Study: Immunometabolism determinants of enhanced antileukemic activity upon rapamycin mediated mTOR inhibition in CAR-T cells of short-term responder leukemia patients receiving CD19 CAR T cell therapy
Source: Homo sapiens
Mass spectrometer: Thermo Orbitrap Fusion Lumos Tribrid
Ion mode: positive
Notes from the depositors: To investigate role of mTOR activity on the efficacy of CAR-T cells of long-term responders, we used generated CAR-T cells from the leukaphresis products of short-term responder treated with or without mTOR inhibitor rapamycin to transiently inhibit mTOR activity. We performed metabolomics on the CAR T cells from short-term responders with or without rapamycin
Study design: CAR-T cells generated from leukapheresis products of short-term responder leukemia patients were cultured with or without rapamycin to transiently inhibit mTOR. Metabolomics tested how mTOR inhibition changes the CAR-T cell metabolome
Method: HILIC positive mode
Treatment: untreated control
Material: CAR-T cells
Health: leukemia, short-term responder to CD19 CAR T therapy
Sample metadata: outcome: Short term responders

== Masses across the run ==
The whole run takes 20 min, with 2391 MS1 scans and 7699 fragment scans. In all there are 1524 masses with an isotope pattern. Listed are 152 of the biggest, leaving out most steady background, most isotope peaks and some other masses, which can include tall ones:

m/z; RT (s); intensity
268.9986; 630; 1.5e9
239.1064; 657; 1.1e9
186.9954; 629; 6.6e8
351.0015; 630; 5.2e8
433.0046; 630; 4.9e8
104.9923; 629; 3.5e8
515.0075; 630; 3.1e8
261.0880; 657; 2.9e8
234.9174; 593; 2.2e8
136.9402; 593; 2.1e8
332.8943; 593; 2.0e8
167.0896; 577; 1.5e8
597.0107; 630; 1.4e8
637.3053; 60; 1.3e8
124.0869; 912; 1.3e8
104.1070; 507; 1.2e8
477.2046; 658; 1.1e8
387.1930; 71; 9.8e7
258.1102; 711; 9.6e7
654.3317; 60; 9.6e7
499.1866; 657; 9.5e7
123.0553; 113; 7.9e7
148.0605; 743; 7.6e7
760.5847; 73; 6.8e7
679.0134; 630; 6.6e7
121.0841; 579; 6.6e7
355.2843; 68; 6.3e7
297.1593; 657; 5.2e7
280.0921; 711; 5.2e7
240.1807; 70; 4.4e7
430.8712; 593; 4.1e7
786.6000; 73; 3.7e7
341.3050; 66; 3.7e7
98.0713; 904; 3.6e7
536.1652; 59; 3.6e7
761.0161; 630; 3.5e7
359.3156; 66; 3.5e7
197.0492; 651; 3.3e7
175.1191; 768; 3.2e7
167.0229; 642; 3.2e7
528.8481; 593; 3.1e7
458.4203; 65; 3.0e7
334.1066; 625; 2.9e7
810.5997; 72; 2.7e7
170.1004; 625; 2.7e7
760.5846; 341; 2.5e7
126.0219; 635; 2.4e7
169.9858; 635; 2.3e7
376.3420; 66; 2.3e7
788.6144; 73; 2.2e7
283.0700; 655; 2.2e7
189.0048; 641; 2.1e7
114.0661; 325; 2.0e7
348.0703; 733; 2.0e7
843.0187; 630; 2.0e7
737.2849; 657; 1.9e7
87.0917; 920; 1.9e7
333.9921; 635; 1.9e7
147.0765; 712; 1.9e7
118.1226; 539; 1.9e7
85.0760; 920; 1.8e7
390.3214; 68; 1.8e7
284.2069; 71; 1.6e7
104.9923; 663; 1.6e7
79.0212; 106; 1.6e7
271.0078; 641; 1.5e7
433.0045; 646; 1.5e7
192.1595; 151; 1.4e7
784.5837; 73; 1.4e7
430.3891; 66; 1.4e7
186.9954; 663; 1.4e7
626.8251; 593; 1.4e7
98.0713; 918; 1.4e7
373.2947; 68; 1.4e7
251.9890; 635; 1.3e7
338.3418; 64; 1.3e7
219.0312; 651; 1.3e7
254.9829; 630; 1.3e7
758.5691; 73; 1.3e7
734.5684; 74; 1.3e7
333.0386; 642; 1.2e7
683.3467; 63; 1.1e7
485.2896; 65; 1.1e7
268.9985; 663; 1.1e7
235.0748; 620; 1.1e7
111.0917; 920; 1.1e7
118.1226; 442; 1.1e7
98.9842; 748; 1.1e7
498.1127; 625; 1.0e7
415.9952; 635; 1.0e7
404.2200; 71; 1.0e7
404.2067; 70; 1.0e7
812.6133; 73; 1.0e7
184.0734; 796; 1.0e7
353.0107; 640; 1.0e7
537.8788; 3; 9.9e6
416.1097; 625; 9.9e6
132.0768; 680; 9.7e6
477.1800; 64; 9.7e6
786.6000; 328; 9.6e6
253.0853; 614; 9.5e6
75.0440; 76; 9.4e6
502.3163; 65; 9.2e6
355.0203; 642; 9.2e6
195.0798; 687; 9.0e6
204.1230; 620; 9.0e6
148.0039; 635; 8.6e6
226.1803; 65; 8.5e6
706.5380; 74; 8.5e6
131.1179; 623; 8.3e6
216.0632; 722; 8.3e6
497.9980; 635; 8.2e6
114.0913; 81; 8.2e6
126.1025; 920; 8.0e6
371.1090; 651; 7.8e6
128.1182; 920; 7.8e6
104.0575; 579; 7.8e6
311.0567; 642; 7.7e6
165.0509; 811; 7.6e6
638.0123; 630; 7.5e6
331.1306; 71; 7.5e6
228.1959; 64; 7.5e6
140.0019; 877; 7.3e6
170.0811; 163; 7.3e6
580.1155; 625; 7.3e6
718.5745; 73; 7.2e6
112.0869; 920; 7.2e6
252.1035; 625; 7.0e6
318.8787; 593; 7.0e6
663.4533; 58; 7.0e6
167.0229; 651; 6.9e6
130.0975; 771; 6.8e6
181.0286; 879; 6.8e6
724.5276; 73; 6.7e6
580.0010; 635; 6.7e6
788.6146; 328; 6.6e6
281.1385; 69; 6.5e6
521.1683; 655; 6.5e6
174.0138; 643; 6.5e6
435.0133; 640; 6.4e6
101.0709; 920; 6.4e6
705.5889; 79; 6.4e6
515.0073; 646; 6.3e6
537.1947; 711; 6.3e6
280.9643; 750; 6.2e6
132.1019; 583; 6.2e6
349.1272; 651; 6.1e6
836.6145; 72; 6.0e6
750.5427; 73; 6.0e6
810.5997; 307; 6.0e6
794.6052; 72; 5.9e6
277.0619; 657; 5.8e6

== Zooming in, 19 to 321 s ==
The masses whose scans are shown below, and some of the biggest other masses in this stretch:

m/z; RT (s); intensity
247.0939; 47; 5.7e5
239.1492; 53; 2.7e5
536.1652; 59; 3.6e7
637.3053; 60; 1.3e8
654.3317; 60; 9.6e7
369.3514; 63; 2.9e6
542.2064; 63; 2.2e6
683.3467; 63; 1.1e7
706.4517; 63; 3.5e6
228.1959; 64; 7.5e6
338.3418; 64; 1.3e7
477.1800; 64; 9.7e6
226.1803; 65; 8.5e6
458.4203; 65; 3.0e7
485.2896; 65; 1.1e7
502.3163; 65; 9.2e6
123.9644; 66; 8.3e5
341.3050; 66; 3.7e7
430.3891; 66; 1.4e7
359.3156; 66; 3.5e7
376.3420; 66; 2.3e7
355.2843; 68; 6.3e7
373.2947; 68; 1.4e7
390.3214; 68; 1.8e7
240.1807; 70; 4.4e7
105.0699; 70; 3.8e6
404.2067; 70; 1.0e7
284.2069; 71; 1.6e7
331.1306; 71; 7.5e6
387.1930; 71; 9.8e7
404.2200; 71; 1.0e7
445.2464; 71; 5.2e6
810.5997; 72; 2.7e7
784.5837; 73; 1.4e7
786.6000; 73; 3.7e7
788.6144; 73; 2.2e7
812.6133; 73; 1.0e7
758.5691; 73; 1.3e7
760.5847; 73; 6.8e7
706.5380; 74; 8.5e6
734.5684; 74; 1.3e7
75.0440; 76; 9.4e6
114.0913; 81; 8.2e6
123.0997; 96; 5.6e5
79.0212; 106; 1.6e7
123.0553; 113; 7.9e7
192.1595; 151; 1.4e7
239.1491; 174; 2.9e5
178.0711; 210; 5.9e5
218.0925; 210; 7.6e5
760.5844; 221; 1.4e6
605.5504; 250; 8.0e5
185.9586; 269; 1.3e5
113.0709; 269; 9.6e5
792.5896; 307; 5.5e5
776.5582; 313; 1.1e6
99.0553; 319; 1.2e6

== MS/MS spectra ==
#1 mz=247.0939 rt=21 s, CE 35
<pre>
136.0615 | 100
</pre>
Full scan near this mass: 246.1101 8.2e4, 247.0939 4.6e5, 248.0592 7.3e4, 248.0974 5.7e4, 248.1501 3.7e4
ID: Ion formula C10H11N6O2+; adduct and structure open. This scan alone may not settle the call.
Ranked candidates for C10H10N6O2 [M+H]+: 0.08 Nc1ncnc2c1ncn2C1CCC(=O)NC1=O (in silico); 0.04 O=C1CCC(C(=O)Nc2ncnc3nc[nH]c23)N1 (in silico); 0.88 not listed
Annotated peaks: 136.0615 = C5H6N5+

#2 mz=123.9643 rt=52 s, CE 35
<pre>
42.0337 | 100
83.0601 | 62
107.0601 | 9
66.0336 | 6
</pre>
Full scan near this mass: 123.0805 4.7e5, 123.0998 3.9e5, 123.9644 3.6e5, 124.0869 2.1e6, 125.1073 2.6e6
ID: Not annotated. The spectrum may be mixed.

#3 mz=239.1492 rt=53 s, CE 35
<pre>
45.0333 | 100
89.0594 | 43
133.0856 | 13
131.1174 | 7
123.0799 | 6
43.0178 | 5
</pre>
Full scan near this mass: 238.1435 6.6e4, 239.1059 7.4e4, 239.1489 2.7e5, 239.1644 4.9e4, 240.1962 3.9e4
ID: [M+H]+ of C10H22O6; probably pentaethylene glycol, OCCOCCOCCOCCOCCO or a near isomer.
Ranked candidates for C10H22O6 [M+H]+: 0.32 pentaethylene glycol, OCCOCCOCCOCCOCCO; 0.68 not listed
Annotated peaks: 133.0856 = C6H13O3+; 123.0799 = C8H11O+; 89.0594 = C4H9O2+; 45.0333 = C2H5O+; 43.0178 = C2H3O+

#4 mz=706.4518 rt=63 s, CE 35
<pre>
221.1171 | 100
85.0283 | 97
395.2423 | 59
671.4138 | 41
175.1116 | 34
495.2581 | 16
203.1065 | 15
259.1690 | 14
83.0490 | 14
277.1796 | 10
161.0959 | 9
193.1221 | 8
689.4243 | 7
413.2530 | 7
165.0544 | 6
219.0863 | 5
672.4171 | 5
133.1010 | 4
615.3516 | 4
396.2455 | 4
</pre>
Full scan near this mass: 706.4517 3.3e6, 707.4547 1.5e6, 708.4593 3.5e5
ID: Best ion formula, uncertain: C39H64NO10+.
Annotated peaks: 689.4243 = C39H61O10+ loss of NH3; 671.4138 = C39H59O9+ loss of H2O + NH3; 495.2581 = C26H39O9+; 413.2530 = C22H37O7+; 395.2423 = C22H35O6+; 277.1796 = C17H25O3+; 259.1690 = C17H23O2+; 221.1171 = C13H17O3+; 219.0863 = C9H15O6+; 203.1065 = C13H15O2+; 193.1221 = C12H17O2+; 175.1116 = C12H15O+; 165.0544 = C9H9O3+; 161.0959 = C11H13O+; 133.1010 = C10H13+; 85.0283 = C4H5O2+; 83.0490 = C5H7O+

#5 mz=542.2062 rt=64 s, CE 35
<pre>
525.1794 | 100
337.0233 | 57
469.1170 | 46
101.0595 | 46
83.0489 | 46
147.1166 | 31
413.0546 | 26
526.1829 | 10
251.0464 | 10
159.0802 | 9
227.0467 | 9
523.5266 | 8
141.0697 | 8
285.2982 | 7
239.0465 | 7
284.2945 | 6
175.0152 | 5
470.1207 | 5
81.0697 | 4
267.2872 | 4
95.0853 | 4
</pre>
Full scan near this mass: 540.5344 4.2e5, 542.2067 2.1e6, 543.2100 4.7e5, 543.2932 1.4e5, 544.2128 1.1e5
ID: Formula candidates: C34H28N3O4+ 0.22. Losses from the precursor: NH3 to 525.1794. Small ions: 147.1166 C11H15+, 141.0697 C11H9+, 101.0595 C5H9O2+, 83.0489 C5H7O+.

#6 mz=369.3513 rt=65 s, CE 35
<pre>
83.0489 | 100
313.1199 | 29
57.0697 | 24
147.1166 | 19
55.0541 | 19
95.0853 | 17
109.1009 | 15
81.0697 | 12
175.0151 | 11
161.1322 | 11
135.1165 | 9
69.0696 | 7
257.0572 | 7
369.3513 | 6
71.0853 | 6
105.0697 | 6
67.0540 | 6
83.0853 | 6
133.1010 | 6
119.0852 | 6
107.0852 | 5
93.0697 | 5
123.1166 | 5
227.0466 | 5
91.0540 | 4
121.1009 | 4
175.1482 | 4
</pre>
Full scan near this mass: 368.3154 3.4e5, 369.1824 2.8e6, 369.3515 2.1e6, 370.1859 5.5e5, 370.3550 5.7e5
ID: Ion formula C27H45+; adduct and structure open. Some main peaks are unassigned, so the spectrum may be mixed. The spectrum may be mixed.

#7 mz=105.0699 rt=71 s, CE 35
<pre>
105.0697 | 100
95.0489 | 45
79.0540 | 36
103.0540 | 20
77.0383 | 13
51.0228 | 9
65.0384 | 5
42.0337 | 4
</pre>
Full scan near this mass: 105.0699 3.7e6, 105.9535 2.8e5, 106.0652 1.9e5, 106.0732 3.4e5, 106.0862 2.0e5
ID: Ion formula C8H9+; adduct and structure open.

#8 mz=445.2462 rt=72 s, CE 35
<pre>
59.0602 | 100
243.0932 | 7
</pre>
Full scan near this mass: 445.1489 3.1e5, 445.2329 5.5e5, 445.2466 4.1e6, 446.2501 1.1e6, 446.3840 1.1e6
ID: Formula candidates: C21H38N2O6P+ 0.13. Small ions: 59.0602 C2H7N2+.

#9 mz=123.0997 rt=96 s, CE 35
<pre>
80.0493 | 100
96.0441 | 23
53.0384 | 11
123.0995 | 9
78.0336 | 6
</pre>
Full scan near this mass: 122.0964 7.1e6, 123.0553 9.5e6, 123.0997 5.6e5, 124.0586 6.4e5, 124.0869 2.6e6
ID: Best ion formula, uncertain: C8H12N+. The selected precursor is its M+1 isotope peak. The spectrum may be mixed.

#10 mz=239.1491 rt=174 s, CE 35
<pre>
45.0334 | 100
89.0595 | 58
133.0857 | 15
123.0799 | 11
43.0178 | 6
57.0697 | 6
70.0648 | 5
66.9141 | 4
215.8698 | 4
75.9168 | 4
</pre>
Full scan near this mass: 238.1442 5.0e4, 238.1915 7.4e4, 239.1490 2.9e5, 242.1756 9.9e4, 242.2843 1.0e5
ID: [M+H]+ of C10H22O6; probably pentaethylene glycol, OCCOCCOCCOCCOCCO or a near isomer.
Ranked candidates for C10H22O6 [M+H]+: 0.32 pentaethylene glycol, OCCOCCOCCOCCOCCO; 0.68 not listed
Annotated peaks: 133.0857 = C6H13O3+; 123.0799 = C8H11O+; 89.0595 = C4H9O2+; 57.0697 = C4H9+; 45.0334 = C2H5O+; 43.0178 = C2H3O+

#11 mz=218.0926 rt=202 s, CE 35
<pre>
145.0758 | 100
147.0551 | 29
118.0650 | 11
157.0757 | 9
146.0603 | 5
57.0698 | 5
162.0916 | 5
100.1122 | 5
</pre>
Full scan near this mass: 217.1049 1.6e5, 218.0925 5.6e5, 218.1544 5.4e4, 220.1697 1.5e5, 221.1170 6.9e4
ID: Ion C11H12N3O2+, likely [M+H]+ of C11H11N3O2; structure open.
Annotated peaks: 162.0916 = C10H12NO+ loss of CN2O; 157.0757 = C10H9N2+ loss of CH3NO2; 147.0551 = C8H7N2O+ loss of C3H5NO; 146.0603 = C9H8NO+ loss of C2H4N2O; 145.0758 = C9H9N2+ loss of C2H3NO2; 118.0650 = C8H8N+

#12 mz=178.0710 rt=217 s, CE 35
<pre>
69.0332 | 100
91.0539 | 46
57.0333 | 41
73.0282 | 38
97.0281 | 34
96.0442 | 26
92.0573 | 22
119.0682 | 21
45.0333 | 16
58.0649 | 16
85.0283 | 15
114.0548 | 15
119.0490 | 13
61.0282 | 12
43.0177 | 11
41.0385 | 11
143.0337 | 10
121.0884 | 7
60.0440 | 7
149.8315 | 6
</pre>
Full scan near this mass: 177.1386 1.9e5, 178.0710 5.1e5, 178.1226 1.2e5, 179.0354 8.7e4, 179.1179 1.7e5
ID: Ion formula C6H12NO5+; adduct and structure open.
Annotated peaks: 143.0337 = C6H7O4+ loss of H2O + NH3; 114.0548 = C5H8NO2+ loss of CH2O2 + H2O; 97.0281 = C5H5O2+; 96.0442 = C5H6NO+; 85.0283 = C4H5O2+ loss of C2H7NO3; 73.0282 = C3H5O2+; 69.0332 = C4H5O+; 61.0282 = C2H5O2+; 60.0440 = C2H6NO+; 58.0649 = C3H8N+; 57.0333 = C3H5O+; 45.0333 = C2H5O+; 43.0177 = C2H3O+; 41.0385 = C3H5+

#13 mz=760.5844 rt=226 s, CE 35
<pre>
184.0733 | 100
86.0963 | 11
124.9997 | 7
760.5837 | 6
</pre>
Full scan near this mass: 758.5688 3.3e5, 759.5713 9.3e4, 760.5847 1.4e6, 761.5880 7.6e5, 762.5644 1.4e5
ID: Ion C42H83NO8P+, likely [M+H]+ of C42H82NO8P; structure open. Likely class: Glycerophospholipids.
Annotated peaks: 760.5837 = C42H83NO8P+ precursor; 184.0733 = C5H15NO4P+; 124.9997 = C2H6O4P+; 86.0963 = C5H12N+

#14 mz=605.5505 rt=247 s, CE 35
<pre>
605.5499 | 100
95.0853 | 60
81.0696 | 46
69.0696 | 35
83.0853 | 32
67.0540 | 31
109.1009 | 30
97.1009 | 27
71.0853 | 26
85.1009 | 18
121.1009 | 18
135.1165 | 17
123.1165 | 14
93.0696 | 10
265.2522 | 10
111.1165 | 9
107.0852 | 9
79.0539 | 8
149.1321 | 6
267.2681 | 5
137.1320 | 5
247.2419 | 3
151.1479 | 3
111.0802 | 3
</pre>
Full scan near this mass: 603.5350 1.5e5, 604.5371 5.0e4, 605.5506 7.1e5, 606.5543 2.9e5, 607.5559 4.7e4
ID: Ion C39H73O4+, likely [M+H-H2O]+ of C39H74O5; structure open. Likely class: Glycerolipids.
Annotated peaks: 605.5499 = C39H73O4+ precursor; 267.2681 = C18H35O+; 265.2522 = C18H33O+; 247.2419 = C18H31+; 151.1479 = C11H19+; 149.1321 = C11H17+; 137.1320 = C10H17+; 135.1165 = C10H15+; 123.1165 = C9H15+; 121.1009 = C9H13+; 111.1165 = C8H15+; 111.0802 = C7H11O+; 109.1009 = C8H13+; 107.0852 = C8H11+; 97.1009 = C7H13+; 95.0853 = C7H11+; 93.0696 = C7H9+; 85.1009 = C6H13+; 83.0853 = C6H11+; 81.0696 = C6H9+; 79.0539 = C6H7+; 71.0853 = C5H11+; 69.0696 = C5H9+; 67.0540 = C5H7+

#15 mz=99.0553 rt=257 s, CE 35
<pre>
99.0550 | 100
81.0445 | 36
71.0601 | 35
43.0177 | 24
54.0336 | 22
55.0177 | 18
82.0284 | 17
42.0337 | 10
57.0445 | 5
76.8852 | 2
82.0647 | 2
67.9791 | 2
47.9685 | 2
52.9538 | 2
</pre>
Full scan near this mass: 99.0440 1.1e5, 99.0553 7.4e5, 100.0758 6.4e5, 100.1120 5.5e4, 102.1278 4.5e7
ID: Ion C4H7N2O+, likely [M+H]+ of C4H6N2O; structure open.
Ranked candidates for C4H6N2O [M+H]+: 0.13 4-amino-1H-pyrrol-3-ol, Nc1c[nH]cc1O; 0.12 NC1=NCCC1=O (in silico); 0.04 5-amino-3,4-dihydropyrrol-2-one, NC1=NC(=O)CC1; 0.04 5-amino-2,4-dihydropyrrol-3-one, NC1=NCC(=O)C1; 0.67 not listed
Annotated peaks: 99.0550 = C4H7N2O+ precursor; 82.0284 = C4H4NO+ loss of NH3; 81.0445 = C4H5N2+ loss of H2O; 71.0601 = C3H7N2+ loss of CO; 57.0445 = C2H5N2+ loss of C2H2O; 55.0177 = C3H3O+ loss of CH4N2; 54.0336 = C3H4N+ loss of CH3NO; 43.0177 = C2H3O+ loss of C2H4N2; 42.0337 = C2H4N+ loss of C2H3NO

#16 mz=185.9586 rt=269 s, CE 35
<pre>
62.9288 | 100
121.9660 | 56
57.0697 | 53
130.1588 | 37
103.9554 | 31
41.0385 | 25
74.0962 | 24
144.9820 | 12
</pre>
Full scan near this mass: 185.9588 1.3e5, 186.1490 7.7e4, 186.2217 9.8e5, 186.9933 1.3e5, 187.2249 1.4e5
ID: Unassigned. The spectrum may be mixed.

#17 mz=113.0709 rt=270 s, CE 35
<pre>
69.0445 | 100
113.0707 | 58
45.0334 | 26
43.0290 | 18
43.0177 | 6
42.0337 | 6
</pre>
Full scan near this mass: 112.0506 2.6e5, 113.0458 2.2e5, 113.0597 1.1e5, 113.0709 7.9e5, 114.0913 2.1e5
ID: Ion C5H9N2O+, likely [M+H]+ of C5H8N2O; structure open.
Ranked candidates for C5H8N2O [M+H]+: 0.36 OCCn1ccnc1; 0.22 2-pyrazol-1-ylethanol, OCCn1cccn1; 0.03 N#CC=CNCCO (in silico); 0.39 not listed
Annotated peaks: 113.0707 = C5H9N2O+ precursor; 69.0445 = C3H5N2+ loss of C2H4O; 45.0334 = C2H5O+ loss of C3H4N2; 43.0177 = C2H3O+ loss of C3H6N2; 42.0337 = C2H4N+ loss of C3H5NO

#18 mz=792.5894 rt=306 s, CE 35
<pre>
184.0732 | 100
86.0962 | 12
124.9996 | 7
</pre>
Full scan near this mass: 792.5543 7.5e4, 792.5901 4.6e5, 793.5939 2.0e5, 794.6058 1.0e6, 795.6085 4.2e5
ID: Level 3: PC O-38:6 | C46H82NO7P | [M+H]+. Sum composition; the individual chains are not resolved.
Annotated peaks: 184.0732 = C5H15NO4P+; 124.9996 = C2H6O4P+; 86.0962 = C5H12N+

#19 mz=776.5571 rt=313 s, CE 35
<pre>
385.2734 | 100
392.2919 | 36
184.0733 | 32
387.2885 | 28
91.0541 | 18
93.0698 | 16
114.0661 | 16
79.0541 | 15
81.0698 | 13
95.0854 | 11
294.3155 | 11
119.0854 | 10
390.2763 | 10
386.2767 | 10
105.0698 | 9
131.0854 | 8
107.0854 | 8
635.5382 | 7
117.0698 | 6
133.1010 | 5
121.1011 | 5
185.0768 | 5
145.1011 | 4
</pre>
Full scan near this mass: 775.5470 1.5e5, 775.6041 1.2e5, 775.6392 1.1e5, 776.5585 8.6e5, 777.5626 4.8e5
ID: Ion formula C45H79NO7P+; adduct and structure open.
Annotated peaks: 635.5382 = C43H71O3+; 392.2919 = C20H43NO4P+; 390.2763 = C20H41NO4P+; 387.2885 = C25H39O3+; 385.2734 = C25H37O3+; 294.3155 = C20H40N+; 184.0733 = C5H15NO4P+; 145.1011 = C11H13+; 133.1010 = C10H13+; 131.0854 = C10H11+; 121.1011 = C9H13+; 119.0854 = C9H11+; 117.0698 = C9H9+; 107.0854 = C8H11+; 105.0698 = C8H9+; 95.0854 = C7H11+; 93.0698 = C7H9+; 91.0541 = C7H7+; 81.0698 = C6H9+; 79.0541 = C6H7+

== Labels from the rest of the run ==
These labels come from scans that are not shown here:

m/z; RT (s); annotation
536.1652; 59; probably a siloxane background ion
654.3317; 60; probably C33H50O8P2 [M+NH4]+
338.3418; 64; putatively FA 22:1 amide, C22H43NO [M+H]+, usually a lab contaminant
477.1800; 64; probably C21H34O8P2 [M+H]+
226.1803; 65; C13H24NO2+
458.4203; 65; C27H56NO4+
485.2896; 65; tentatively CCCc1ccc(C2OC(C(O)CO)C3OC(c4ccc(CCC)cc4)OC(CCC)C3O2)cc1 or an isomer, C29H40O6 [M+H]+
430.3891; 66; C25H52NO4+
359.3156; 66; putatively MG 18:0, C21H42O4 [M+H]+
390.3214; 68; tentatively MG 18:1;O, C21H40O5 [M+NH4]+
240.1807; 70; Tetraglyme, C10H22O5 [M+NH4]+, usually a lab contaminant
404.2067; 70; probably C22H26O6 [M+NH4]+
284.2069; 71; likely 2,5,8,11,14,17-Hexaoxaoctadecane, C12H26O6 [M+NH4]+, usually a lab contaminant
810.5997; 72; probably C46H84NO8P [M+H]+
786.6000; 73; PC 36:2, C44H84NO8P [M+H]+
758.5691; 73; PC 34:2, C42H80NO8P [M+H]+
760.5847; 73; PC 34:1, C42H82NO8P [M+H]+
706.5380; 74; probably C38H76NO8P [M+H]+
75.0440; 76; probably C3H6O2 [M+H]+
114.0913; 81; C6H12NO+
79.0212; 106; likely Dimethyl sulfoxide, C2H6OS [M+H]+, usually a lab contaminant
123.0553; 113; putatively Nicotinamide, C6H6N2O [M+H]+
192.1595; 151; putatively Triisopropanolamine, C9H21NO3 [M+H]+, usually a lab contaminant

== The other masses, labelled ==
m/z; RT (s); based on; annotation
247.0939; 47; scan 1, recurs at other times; probably C10H11N6O2+ (perhaps background, or a peak's tail)
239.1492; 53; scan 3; likely pentaethylene glycol or an isomer, C10H22O6 [M+H]+, usually a lab contaminant
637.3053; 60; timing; probably [M+H]+ of the molecule that gives 654.3317 (C33H50O8P2)
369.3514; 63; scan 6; probably C27H45+ (the spectrum may be mixed)
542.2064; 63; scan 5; unknown
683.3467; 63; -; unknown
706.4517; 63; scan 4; tentatively C39H64NO10+
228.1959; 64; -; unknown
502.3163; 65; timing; probably [M+NH4]+ of the molecule that gives 485.2896 (C29H40O6)
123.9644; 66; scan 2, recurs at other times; unknown (perhaps background, or a peak's tail)
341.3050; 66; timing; probably [M+H-H2O]+ of the molecule that gives 359.3156 (putatively MG 18:0)
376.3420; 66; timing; probably [M+NH4]+ of the molecule that gives 359.3156 (putatively MG 18:0)
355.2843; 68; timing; probably [M+H-H2O]+ of the molecule that gives 390.3214 (tentatively MG 18:1;O)
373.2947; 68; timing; probably [M+H]+ of the molecule that gives 390.3214 (tentatively MG 18:1;O)
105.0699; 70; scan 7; probably C8H9+
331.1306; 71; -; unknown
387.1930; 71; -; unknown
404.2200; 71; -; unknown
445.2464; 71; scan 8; unknown
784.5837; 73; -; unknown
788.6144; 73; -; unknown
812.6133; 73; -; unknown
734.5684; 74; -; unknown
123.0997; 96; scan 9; perhaps an isotope peak of C8H12N+
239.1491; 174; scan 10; likely pentaethylene glycol or an isomer, C10H22O6 [M+H]+, usually a lab contaminant
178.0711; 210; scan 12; C6H12NO5+
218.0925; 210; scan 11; probably C11H11N3O2 [M+H]+
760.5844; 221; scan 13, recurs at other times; probably C42H82NO8P [M+H]+ (perhaps background, or a peak's tail)
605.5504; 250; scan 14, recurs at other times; probably C39H74O5 [M+H-H2O]+ (perhaps background, or a peak's tail)
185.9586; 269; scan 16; unknown
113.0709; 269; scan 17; probably C5H8N2O [M+H]+
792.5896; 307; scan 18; PC O-38:6, C46H82NO7P [M+H]+
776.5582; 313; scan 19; C45H79NO7P+
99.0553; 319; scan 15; probably C4H6N2O [M+H]+

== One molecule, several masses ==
- At 60 s, 2 masses probably come from one molecule, C33H50O8P2: 654.3317 [M+NH4]+ and 637.3053 [M+H]+.
- At 65 s, 2 masses probably come from one molecule, tentatively CCCc1ccc(C2OC(C(O)CO)C3OC(c4ccc(CCC)cc4)OC(CCC)C3O2)cc1 or an isomer (C29H40O6): 485.2896 [M+H]+ and 502.3163 [M+NH4]+.
- At 66 s, 3 masses probably come from one molecule, putatively MG 18:0 (C21H42O4): 359.3156 [M+H]+, 376.3420 [M+NH4]+ and 341.3050 [M+H-H2O]+.
- At 68 s, 3 masses probably come from one molecule, tentatively MG 18:1;O (C21H40O5): 390.3214 [M+NH4]+, 373.2947 [M+H]+ and 355.2843 [M+H-H2O]+.